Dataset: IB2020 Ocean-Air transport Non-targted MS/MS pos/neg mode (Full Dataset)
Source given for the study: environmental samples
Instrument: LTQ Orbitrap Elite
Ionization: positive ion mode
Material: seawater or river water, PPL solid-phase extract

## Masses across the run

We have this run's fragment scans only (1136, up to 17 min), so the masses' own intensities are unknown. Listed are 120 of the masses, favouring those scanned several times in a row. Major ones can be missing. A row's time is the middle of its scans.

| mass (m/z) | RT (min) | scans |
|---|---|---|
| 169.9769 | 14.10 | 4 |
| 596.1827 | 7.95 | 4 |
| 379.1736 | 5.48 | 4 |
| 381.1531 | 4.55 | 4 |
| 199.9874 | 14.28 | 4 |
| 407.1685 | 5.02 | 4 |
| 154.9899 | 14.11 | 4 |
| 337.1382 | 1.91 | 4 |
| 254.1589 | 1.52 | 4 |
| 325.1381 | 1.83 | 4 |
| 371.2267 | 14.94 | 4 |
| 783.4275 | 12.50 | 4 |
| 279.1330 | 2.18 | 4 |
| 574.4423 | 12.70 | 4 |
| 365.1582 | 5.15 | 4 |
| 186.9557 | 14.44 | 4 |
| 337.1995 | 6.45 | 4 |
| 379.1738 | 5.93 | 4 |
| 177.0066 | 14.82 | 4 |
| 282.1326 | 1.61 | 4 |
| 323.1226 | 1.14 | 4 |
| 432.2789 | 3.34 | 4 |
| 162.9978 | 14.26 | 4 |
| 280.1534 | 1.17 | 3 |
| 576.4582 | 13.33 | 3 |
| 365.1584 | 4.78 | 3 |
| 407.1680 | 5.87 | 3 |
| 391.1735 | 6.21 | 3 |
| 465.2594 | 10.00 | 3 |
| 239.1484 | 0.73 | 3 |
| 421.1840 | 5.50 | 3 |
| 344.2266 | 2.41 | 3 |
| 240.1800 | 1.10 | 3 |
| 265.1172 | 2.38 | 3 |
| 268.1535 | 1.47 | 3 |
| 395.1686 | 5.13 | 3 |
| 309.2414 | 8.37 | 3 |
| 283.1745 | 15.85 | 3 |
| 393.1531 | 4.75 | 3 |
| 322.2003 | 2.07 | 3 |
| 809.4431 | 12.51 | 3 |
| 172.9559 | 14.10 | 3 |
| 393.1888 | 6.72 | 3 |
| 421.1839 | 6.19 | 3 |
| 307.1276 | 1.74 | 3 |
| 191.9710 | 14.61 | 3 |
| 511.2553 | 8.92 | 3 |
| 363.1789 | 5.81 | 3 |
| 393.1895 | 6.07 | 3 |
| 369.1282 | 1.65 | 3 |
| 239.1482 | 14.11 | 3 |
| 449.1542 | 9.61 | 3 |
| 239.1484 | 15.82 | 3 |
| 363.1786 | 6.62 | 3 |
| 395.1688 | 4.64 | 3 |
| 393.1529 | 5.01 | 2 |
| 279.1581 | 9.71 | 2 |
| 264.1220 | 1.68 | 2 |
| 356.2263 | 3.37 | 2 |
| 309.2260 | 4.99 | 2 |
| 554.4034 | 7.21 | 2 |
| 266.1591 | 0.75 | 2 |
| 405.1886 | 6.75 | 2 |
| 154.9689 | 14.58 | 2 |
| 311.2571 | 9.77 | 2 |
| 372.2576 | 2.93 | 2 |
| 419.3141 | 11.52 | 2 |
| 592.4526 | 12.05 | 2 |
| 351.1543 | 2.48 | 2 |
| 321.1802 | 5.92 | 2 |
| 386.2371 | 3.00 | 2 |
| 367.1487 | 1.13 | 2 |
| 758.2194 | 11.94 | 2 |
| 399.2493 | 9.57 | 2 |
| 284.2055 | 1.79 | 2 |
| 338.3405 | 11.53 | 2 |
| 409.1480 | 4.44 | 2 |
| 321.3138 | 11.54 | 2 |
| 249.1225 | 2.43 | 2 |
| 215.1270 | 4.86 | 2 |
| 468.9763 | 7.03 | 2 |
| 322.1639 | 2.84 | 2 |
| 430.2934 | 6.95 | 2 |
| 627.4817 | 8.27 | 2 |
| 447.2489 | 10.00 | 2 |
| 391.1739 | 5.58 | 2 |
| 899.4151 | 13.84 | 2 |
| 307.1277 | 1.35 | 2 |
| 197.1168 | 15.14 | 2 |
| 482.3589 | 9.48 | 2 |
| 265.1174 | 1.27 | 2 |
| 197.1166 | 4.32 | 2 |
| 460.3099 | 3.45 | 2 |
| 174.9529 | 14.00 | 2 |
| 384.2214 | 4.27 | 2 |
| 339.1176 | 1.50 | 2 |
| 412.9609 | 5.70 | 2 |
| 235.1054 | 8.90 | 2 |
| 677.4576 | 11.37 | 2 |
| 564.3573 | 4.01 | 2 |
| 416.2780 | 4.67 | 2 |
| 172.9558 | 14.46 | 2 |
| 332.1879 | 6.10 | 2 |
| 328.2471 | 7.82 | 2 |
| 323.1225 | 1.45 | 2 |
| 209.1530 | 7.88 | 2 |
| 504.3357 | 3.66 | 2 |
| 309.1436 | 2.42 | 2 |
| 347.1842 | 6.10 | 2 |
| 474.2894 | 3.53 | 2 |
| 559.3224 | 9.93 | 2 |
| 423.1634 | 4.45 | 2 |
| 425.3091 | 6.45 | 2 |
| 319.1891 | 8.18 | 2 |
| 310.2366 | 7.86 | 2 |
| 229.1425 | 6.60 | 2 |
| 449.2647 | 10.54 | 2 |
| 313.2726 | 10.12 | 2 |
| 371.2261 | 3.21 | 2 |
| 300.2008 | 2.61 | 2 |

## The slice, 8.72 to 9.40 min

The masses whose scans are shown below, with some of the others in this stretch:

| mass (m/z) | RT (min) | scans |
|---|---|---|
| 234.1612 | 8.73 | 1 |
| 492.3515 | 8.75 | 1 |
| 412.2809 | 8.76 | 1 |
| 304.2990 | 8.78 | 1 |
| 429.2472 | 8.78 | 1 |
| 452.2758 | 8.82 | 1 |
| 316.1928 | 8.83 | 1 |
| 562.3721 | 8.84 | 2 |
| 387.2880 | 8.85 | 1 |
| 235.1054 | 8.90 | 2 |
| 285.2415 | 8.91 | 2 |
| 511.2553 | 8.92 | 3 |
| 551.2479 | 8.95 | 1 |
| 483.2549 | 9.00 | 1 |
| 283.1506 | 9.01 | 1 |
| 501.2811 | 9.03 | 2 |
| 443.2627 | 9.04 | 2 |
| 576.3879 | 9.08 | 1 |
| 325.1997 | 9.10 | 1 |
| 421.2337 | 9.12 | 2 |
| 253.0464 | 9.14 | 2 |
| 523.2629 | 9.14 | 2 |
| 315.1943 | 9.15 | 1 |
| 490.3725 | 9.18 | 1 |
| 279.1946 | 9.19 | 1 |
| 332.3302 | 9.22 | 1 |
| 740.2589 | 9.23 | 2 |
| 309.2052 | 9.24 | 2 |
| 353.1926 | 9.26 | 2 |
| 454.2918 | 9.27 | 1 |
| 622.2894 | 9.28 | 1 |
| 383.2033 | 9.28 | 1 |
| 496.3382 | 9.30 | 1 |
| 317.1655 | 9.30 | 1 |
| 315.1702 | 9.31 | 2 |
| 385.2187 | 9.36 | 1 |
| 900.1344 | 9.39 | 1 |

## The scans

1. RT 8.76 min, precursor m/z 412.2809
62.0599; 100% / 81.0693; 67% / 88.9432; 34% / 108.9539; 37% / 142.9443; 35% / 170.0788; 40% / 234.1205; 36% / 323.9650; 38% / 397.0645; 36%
The ion is C19H43NO6P+. A better scan would help confirm this.

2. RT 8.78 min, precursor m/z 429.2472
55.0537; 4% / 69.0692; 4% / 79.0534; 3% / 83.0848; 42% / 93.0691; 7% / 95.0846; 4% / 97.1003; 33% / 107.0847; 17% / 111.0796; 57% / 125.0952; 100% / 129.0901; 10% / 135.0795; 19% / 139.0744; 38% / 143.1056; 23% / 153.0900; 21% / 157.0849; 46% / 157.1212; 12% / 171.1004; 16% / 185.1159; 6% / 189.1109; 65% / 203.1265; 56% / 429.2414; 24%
C22H37O8+; most likely C22H36O8 as [M+H]+. No structure assigned. (p = 0.82).
Assigned peaks:
- m/z 83.0848 C6H11+
- m/z 93.0691 C7H9+
- m/z 97.1003 C7H13+
- m/z 107.0847 C8H11+
- m/z 111.0796 C7H11O+
- m/z 125.0952 C8H13O+
- m/z 129.0901 C7H13O2+
- m/z 135.0795 C9H11O+
- m/z 139.0744 C8H11O2+
- m/z 143.1056 C8H15O2+
- m/z 153.0900 C9H13O2+
- m/z 157.0849 C8H13O3+
- m/z 157.1212 C9H17O2+
- m/z 171.1004 C9H15O3+
- m/z 185.1159 C10H17O3+
- m/z 189.1109 C9H17O4+
- m/z 203.1265 C10H19O4+
- m/z 429.2414 C22H37O8+ (precursor)

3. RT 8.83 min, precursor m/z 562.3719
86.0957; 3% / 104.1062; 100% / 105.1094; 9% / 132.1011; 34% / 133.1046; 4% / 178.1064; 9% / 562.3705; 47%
[M+H]+ of C32H51NO7; probably LDGCC 22:6, CCC=CCC=CCC=CCC=CCC=CCC=CCCC(=O)OCC(O)COC(OCC[N+](C)(C)C)C(=O)[O-] or a near isomer. (p = 0.80).
Assigned peaks:
- m/z 104.1062 C5H14NO+
- m/z 132.1011 C6H14NO2+
- m/z 178.1064 C7H16NO4+
- m/z 562.3705 C32H52NO7+ (precursor)

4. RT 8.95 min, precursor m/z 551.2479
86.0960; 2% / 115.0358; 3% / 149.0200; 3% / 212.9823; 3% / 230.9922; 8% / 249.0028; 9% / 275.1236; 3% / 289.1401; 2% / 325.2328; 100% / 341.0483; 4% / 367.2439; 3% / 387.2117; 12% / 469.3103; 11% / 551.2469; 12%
Likely the lipid SQMG 14:0 (C23H44O11S, [M+Na]+). (p = 0.77).
Assigned peaks:
- m/z 230.9922 C6H8NaO6S+
- m/z 249.0028 C6H10NaO7S+
- m/z 325.2328 C17H34NaO4+
- m/z 341.0483 C9H18NaO10S+
- m/z 551.2469 C23H44NaO11S+ (precursor)

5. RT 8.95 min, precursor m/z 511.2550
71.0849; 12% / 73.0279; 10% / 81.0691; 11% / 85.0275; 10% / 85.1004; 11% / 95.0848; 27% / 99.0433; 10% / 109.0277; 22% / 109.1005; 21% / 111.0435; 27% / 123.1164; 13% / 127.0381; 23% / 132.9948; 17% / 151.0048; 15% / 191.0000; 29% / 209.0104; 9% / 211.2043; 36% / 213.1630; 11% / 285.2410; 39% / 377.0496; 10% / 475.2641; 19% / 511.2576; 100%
By mass alone: 127.0381 C6H7O3+, 111.0435 C6H7O2+, 109.1005 C8H13+, 109.0277 C6H5O2+, 99.0433 C5H7O2+, 95.0848 C7H11+, 85.1004 C6H13+, 85.0275 C4H5O2+, 81.0691 C6H9+, 73.0279 C3H5O2+, 71.0849 C5H11+. Ranked ion formulas (unconfirmed): C23H43O10S+ 0.17.

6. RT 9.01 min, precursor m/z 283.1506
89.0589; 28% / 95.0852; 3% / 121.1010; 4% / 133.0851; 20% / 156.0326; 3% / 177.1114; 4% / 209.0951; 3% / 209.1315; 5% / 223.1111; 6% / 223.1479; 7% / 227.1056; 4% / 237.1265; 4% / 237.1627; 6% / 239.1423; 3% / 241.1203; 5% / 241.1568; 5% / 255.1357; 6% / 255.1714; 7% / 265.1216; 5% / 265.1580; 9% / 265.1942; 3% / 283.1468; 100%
Ion formula probably C13H24NaO5+. This spectrum alone may not be enough to confirm it.

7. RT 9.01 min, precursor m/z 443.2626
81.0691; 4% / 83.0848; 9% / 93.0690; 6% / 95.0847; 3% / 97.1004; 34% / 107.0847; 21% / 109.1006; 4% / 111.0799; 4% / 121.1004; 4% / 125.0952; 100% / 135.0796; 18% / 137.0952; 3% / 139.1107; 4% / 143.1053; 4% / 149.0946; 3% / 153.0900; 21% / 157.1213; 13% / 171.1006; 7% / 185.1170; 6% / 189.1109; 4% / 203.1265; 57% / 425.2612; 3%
C23H39O8+; most likely C23H38O8 as [M+H]+. No structure assigned. (p = 0.74).
Assigned peaks:
- m/z 83.0848 C6H11+
- m/z 93.0690 C7H9+
- m/z 97.1004 C7H13+
- m/z 107.0847 C8H11+
- m/z 109.1006 C8H13+
- m/z 111.0799 C7H11O+
- m/z 125.0952 C8H13O+
- m/z 135.0796 C9H11O+
- m/z 139.1107 C9H15O+
- m/z 153.0900 C9H13O2+
- m/z 157.1213 C9H17O2+
- m/z 171.1006 C9H15O3+
- m/z 203.1265 C10H19O4+

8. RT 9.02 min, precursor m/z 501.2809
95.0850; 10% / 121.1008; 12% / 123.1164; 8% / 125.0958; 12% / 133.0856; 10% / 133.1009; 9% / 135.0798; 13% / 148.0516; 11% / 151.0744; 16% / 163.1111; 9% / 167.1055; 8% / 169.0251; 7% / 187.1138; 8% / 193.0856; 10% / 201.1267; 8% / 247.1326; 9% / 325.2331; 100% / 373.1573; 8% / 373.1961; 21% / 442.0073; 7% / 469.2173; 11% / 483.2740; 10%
Ion formula probably C27H42NaO7+. (p = 0.59).
Assigned peaks:
- m/z 95.0850 C7H11+
- m/z 121.1008 C9H13+
- m/z 123.1164 C9H15+
- m/z 125.0958 C8H13O+
- m/z 133.1009 C10H13+
- m/z 135.0798 C9H11O+
- m/z 148.0516 C9H8O2+•
- m/z 151.0744 C9H11O2+
- m/z 163.1111 C11H15O+
- m/z 167.1055 C10H15O2+
- m/z 169.0251 C9H6NaO2+
- m/z 201.1267 C14H17O+
- m/z 325.2331 C17H34NaO4+
- m/z 373.1961 C20H30NaO5+

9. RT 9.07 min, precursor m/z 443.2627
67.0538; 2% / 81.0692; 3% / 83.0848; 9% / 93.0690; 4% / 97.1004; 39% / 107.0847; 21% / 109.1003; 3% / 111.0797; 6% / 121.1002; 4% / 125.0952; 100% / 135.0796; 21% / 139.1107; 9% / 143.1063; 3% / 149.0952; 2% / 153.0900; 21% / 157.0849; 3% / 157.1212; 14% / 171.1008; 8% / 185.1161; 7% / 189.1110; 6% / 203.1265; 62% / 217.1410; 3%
C23H39O8+; most likely C23H38O8 as [M+H]+. No structure assigned. (p = 0.74).
Assigned peaks:
- m/z 83.0848 C6H11+
- m/z 93.0690 C7H9+
- m/z 97.1004 C7H13+
- m/z 107.0847 C8H11+
- m/z 111.0797 C7H11O+
- m/z 121.1002 C9H13+
- m/z 125.0952 C8H13O+
- m/z 135.0796 C9H11O+
- m/z 139.1107 C9H15O+
- m/z 153.0900 C9H13O2+
- m/z 157.1212 C9H17O2+
- m/z 171.1008 C9H15O3+
- m/z 185.1161 C10H17O3+
- m/z 189.1110 C9H17O4+
- m/z 203.1265 C10H19O4+

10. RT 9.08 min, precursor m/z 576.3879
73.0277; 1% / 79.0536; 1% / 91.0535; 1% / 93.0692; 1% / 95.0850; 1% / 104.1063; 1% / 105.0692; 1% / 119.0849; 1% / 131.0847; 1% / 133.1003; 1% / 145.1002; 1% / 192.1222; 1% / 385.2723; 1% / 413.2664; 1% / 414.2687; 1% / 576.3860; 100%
Ion formula probably C33H54NO7+. (p = 0.70).
Assigned peaks:
- m/z 73.0277 C3H5O2+
- m/z 79.0536 C6H7+
- m/z 91.0535 C7H7+
- m/z 93.0692 C7H9+
- m/z 95.0850 C7H11+
- m/z 104.1063 C5H14NO+
- m/z 105.0692 C8H9+
- m/z 119.0849 C9H11+
- m/z 131.0847 C10H11+
- m/z 133.1003 C10H13+
- m/z 145.1002 C11H13+
- m/z 192.1222 C8H18NO4+
- m/z 413.2664 C26H37O4+
- m/z 576.3860 C33H54NO7+ (precursor)

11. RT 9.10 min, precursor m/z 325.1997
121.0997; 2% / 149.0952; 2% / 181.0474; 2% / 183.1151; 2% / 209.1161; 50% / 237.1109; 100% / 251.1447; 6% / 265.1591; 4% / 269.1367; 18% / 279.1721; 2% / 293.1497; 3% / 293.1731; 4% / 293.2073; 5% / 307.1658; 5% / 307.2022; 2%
Ion formula probably C18H29O5+. A better scan would help confirm this. (p = 0.75).
Assigned peaks:
- m/z 209.1161 C12H17O3+
- m/z 237.1109 C13H17O4+ (loss of C5H12O)
- m/z 269.1367 C14H21O5+ (loss of C4H8)
- m/z 293.1731 C17H25O4+ (loss of CH4O)
Possible structures for C18H28O5 [M+H]+ (probability):
- CC(=O)OCC12C(OC(C)=O)CCC(C)(C)C1CCCC21CO1: 0.09
- Hymeglusin, CC(=CC(=O)O)C=C(C)CC(C)CCCCC1OC(=O)C1CO: 0.05
- not listed: 0.86

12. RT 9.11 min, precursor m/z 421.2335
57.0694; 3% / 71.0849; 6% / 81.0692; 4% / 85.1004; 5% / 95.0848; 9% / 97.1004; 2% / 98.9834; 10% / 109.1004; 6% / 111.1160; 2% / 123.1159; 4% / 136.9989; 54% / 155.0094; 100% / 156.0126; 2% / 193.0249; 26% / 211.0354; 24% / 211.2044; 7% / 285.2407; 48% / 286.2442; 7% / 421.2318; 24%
Likely the lipid LPG 14:0 (C20H41O9P, [M+H-2H2O]+). (p = 0.75).
Assigned peaks:
- m/z 71.0849 C5H11+
- m/z 85.1004 C6H13+
- m/z 95.0848 C7H11+
- m/z 98.9834 H4O4P+
- m/z 109.1004 C8H13+
- m/z 136.9989 C3H6O4P+
- m/z 155.0094 C3H8O5P+
- m/z 193.0249 C6H10O5P+
- m/z 211.0354 C6H12O6P+
- m/z 211.2044 C14H27O+
- m/z 285.2407 C17H33O3+
- m/z 421.2318 C20H38O7P+ (precursor)

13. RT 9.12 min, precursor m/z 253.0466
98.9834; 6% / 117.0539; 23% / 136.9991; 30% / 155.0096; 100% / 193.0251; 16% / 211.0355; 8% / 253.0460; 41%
Neutral losses: C2H4O2 to 193.0251. By mass alone: 117.0539 C5H9O3+. Ranked ion formulas (unconfirmed): C8H14O7P+ 0.32; C10H14KO5+ 0.13; C13H10NaO4+ 0.08.

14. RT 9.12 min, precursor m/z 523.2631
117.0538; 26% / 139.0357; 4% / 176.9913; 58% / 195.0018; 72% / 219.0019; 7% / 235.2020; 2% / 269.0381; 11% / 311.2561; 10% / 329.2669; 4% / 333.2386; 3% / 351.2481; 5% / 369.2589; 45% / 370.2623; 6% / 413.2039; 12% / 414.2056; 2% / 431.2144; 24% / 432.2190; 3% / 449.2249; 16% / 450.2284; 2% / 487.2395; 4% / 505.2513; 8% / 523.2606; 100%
Tentatively the lipid LPG 16:0;O (C22H45O10P, [M+Na]+). (p = 0.78).
Assigned peaks:
- m/z 117.0538 C5H9O3+
- m/z 139.0357 C5H8NaO3+
- m/z 176.9913 C3H7NaO5P+
- m/z 195.0018 C3H9NaO6P+
- m/z 219.0019 C5H9NaO6P+
- m/z 269.0381 C6H15NaO8P+
- m/z 311.2561 C19H35O3+
- m/z 329.2669 C19H37O4+
- m/z 351.2481 C19H36NaO4+
- m/z 369.2589 C19H38NaO5+
- m/z 431.2144 C19H37NaO7P+ (loss of C3H8O3)
- m/z 449.2249 C19H39NaO8P+ (loss of C3H6O2)
- m/z 505.2513 C22H43NaO9P+ (loss of H2O)
- m/z 523.2606 C22H45NaO10P+ (precursor)

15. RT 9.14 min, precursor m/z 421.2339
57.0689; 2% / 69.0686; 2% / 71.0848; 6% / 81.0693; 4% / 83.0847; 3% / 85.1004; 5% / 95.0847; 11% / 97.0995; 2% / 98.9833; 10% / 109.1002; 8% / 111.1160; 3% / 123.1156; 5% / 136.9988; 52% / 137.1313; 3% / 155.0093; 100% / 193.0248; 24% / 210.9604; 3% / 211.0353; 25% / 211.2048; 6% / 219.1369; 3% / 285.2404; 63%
Likely the lipid LPG 14:0 (C20H41O9P, [M+H-2H2O]+). (p = 0.75).
Assigned peaks:
- m/z 71.0848 C5H11+
- m/z 81.0693 C6H9+
- m/z 85.1004 C6H13+
- m/z 95.0847 C7H11+
- m/z 98.9833 H4O4P+
- m/z 109.1002 C8H13+
- m/z 123.1156 C9H15+
- m/z 136.9988 C3H6O4P+
- m/z 155.0093 C3H8O5P+
- m/z 193.0248 C6H10O5P+
- m/z 211.0353 C6H12O6P+
- m/z 211.2048 C14H27O+
- m/z 285.2404 C17H33O3+

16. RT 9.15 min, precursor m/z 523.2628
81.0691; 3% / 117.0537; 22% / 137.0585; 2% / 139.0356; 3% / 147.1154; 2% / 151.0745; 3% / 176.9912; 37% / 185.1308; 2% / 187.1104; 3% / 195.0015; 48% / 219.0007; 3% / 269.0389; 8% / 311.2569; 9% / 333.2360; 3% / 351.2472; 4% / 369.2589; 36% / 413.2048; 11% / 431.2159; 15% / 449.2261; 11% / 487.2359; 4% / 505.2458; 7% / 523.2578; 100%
Tentatively the lipid LPG 16:0;O (C22H45O10P, [M+Na]+). (p = 0.77).
Assigned peaks:
- m/z 81.0691 C6H9+
- m/z 117.0537 C5H9O3+
- m/z 137.0585 C8H9O2+
- m/z 139.0356 C5H8NaO3+
- m/z 147.1154 C11H15+
- m/z 151.0745 C9H11O2+
- m/z 176.9912 C3H7NaO5P+
- m/z 185.1308 C14H17+
- m/z 187.1104 C13H15O+
- m/z 195.0015 C3H9NaO6P+
- m/z 219.0007 C5H9NaO6P+
- m/z 351.2472 C19H36NaO4+
- m/z 369.2589 C19H38NaO5+
- m/z 413.2048 C21H34O6P+
- m/z 431.2159 C21H36O7P+
- m/z 449.2261 C21H38O8P+
- m/z 523.2578 C22H45NaO10P+ (precursor)

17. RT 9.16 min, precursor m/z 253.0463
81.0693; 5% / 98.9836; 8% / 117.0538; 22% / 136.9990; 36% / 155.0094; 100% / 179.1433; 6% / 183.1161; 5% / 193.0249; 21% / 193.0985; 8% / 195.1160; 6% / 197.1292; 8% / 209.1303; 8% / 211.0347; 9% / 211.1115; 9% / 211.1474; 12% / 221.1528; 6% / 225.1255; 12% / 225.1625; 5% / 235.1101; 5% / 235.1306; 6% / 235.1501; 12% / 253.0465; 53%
Neutral losses: C2H4O2 to 193.0249. Ranked ion formulas (unconfirmed): C8H14O7P+ 0.59. If right, neutral C8H13O7P, [M+H]+. Assuming C8H14O7P+: assigned ions: 211.0347 C6H12O6P+, 193.0249 C6H10O5P+, 155.0094 C3H8O5P+, 136.9990 C3H6O4P+, 117.0538 C5H9O3+, 98.9836 H4O4P+, 81.0693 C6H9+.

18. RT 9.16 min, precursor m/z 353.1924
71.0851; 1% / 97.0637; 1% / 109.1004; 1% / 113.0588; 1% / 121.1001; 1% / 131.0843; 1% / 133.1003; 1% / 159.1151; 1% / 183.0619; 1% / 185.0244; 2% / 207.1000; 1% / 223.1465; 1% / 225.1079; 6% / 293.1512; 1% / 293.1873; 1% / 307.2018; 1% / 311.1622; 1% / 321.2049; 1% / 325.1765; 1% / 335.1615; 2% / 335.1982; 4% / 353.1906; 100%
Ion formula probably C17H30NaO6+. Another ion of the same compound would help confirm this.

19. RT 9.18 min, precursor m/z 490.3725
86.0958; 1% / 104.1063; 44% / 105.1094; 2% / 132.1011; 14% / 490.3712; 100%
[M+H]+ of C26H51NO7; probably LDGCC 16:0, CCCCCCCCCCCCCCCC(=O)OCC(O)COC(OCC[N+](C)(C)C)C(=O)[O-] or a near isomer. (p = 0.84).
Assigned peaks:
- m/z 104.1063 C5H14NO+
- m/z 132.1011 C6H14NO2+
- m/z 490.3712 C26H52NO7+ (precursor)

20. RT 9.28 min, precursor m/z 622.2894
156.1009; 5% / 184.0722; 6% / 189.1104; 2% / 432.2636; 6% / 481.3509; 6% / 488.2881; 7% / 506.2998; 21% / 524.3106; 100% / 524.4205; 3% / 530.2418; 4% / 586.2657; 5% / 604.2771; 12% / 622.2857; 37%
Neutral losses: H2O to 604.2771, H3PO4 to 524.3106.

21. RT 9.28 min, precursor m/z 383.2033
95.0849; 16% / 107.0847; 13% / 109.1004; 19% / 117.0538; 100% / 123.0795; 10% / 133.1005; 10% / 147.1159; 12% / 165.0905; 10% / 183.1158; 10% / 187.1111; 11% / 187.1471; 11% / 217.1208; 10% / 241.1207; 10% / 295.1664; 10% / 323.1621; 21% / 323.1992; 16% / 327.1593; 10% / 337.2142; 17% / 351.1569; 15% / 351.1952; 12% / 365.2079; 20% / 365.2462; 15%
By mass alone: 147.1159 C11H15+, 133.1005 C10H13+, 123.0795 C8H11O+, 117.0538 C5H9O3+, 109.1004 C8H13+, 107.0847 C8H11+, 95.0849 C7H11+.

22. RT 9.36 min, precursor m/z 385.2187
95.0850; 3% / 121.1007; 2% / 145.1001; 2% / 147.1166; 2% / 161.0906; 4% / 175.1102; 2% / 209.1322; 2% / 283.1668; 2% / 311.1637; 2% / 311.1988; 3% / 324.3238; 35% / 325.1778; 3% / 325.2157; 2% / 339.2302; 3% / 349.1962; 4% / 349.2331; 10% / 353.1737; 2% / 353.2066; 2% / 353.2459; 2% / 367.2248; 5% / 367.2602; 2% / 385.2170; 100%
Ion formula probably C18H34NaO7+. Another ion of the same compound would help confirm this.

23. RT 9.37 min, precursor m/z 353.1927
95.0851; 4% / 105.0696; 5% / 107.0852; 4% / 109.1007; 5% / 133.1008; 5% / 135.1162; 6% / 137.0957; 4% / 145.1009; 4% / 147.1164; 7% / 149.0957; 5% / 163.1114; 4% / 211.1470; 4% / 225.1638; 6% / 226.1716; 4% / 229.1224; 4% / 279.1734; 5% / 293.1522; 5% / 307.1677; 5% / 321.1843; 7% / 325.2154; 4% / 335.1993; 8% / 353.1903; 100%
Ion formula probably C17H30NaO6+. A better scan would help confirm this. (p = 0.70).
Assigned peaks:
- m/z 95.0851 C7H11+
- m/z 105.0696 C8H9+
- m/z 107.0852 C8H11+
- m/z 109.1007 C8H13+
- m/z 133.1008 C10H13+
- m/z 135.1162 C10H15+
- m/z 137.0957 C9H13O+
- m/z 145.1009 C11H13+
- m/z 147.1164 C11H15+
- m/z 149.0957 C10H13O+
- m/z 163.1114 C11H15O+
- m/z 211.1470 C16H19+
- m/z 353.1903 C17H30NaO6+ (precursor)

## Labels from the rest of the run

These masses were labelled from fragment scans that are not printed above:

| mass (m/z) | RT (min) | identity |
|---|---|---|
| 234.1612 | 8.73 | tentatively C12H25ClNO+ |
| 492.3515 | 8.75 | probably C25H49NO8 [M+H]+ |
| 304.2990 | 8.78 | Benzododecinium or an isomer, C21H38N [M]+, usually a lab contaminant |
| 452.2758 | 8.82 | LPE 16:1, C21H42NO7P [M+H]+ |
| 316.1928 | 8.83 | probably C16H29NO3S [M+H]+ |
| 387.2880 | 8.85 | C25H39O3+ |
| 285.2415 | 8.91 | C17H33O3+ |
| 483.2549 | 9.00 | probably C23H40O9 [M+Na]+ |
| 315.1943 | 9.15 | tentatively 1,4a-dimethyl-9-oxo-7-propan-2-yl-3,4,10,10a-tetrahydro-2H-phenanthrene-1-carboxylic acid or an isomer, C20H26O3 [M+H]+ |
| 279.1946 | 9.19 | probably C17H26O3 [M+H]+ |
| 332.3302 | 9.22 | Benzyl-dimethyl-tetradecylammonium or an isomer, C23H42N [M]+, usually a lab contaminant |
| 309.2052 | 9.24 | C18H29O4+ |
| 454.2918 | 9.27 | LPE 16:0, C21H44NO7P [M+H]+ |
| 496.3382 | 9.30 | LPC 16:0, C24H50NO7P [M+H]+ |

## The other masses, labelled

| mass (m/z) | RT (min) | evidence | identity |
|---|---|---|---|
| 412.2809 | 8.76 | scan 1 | probably C19H43NO6P+ |
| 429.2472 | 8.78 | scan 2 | probably C22H36O8 [M+H]+ |
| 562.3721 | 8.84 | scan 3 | likely LDGCC 22:6 or an isomer, C32H51NO7 [M+H]+ |
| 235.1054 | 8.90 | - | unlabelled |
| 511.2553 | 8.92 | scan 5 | unlabelled |
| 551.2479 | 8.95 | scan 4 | likely SQMG 14:0, C23H44O11S [M+Na]+ |
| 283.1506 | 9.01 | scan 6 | tentatively C13H24NaO5+ |
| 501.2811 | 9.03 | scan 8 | tentatively C27H42NaO7+ |
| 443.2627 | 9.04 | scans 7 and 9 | probably C23H38O8 [M+H]+ |
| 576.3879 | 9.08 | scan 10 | tentatively C33H54NO7+ |
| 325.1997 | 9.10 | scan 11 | tentatively C18H29O5+ |
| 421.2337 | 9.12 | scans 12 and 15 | likely LPG 14:0, C20H41O9P [M+H-2H2O]+ |
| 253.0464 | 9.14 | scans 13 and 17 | unlabelled |
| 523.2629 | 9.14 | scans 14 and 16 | tentatively LPG 16:0;O, C22H45O10P [M+Na]+ |
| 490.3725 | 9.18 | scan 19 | likely LDGCC 16:0 or an isomer, C26H51NO7 [M+H]+ |
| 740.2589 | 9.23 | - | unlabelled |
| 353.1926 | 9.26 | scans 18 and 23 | tentatively C17H30NaO6+ |
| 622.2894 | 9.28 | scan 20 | unlabelled |
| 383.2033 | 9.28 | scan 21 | unlabelled |
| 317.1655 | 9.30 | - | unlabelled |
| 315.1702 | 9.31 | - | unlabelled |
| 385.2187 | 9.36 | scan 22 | tentatively C18H34NaO7+ |
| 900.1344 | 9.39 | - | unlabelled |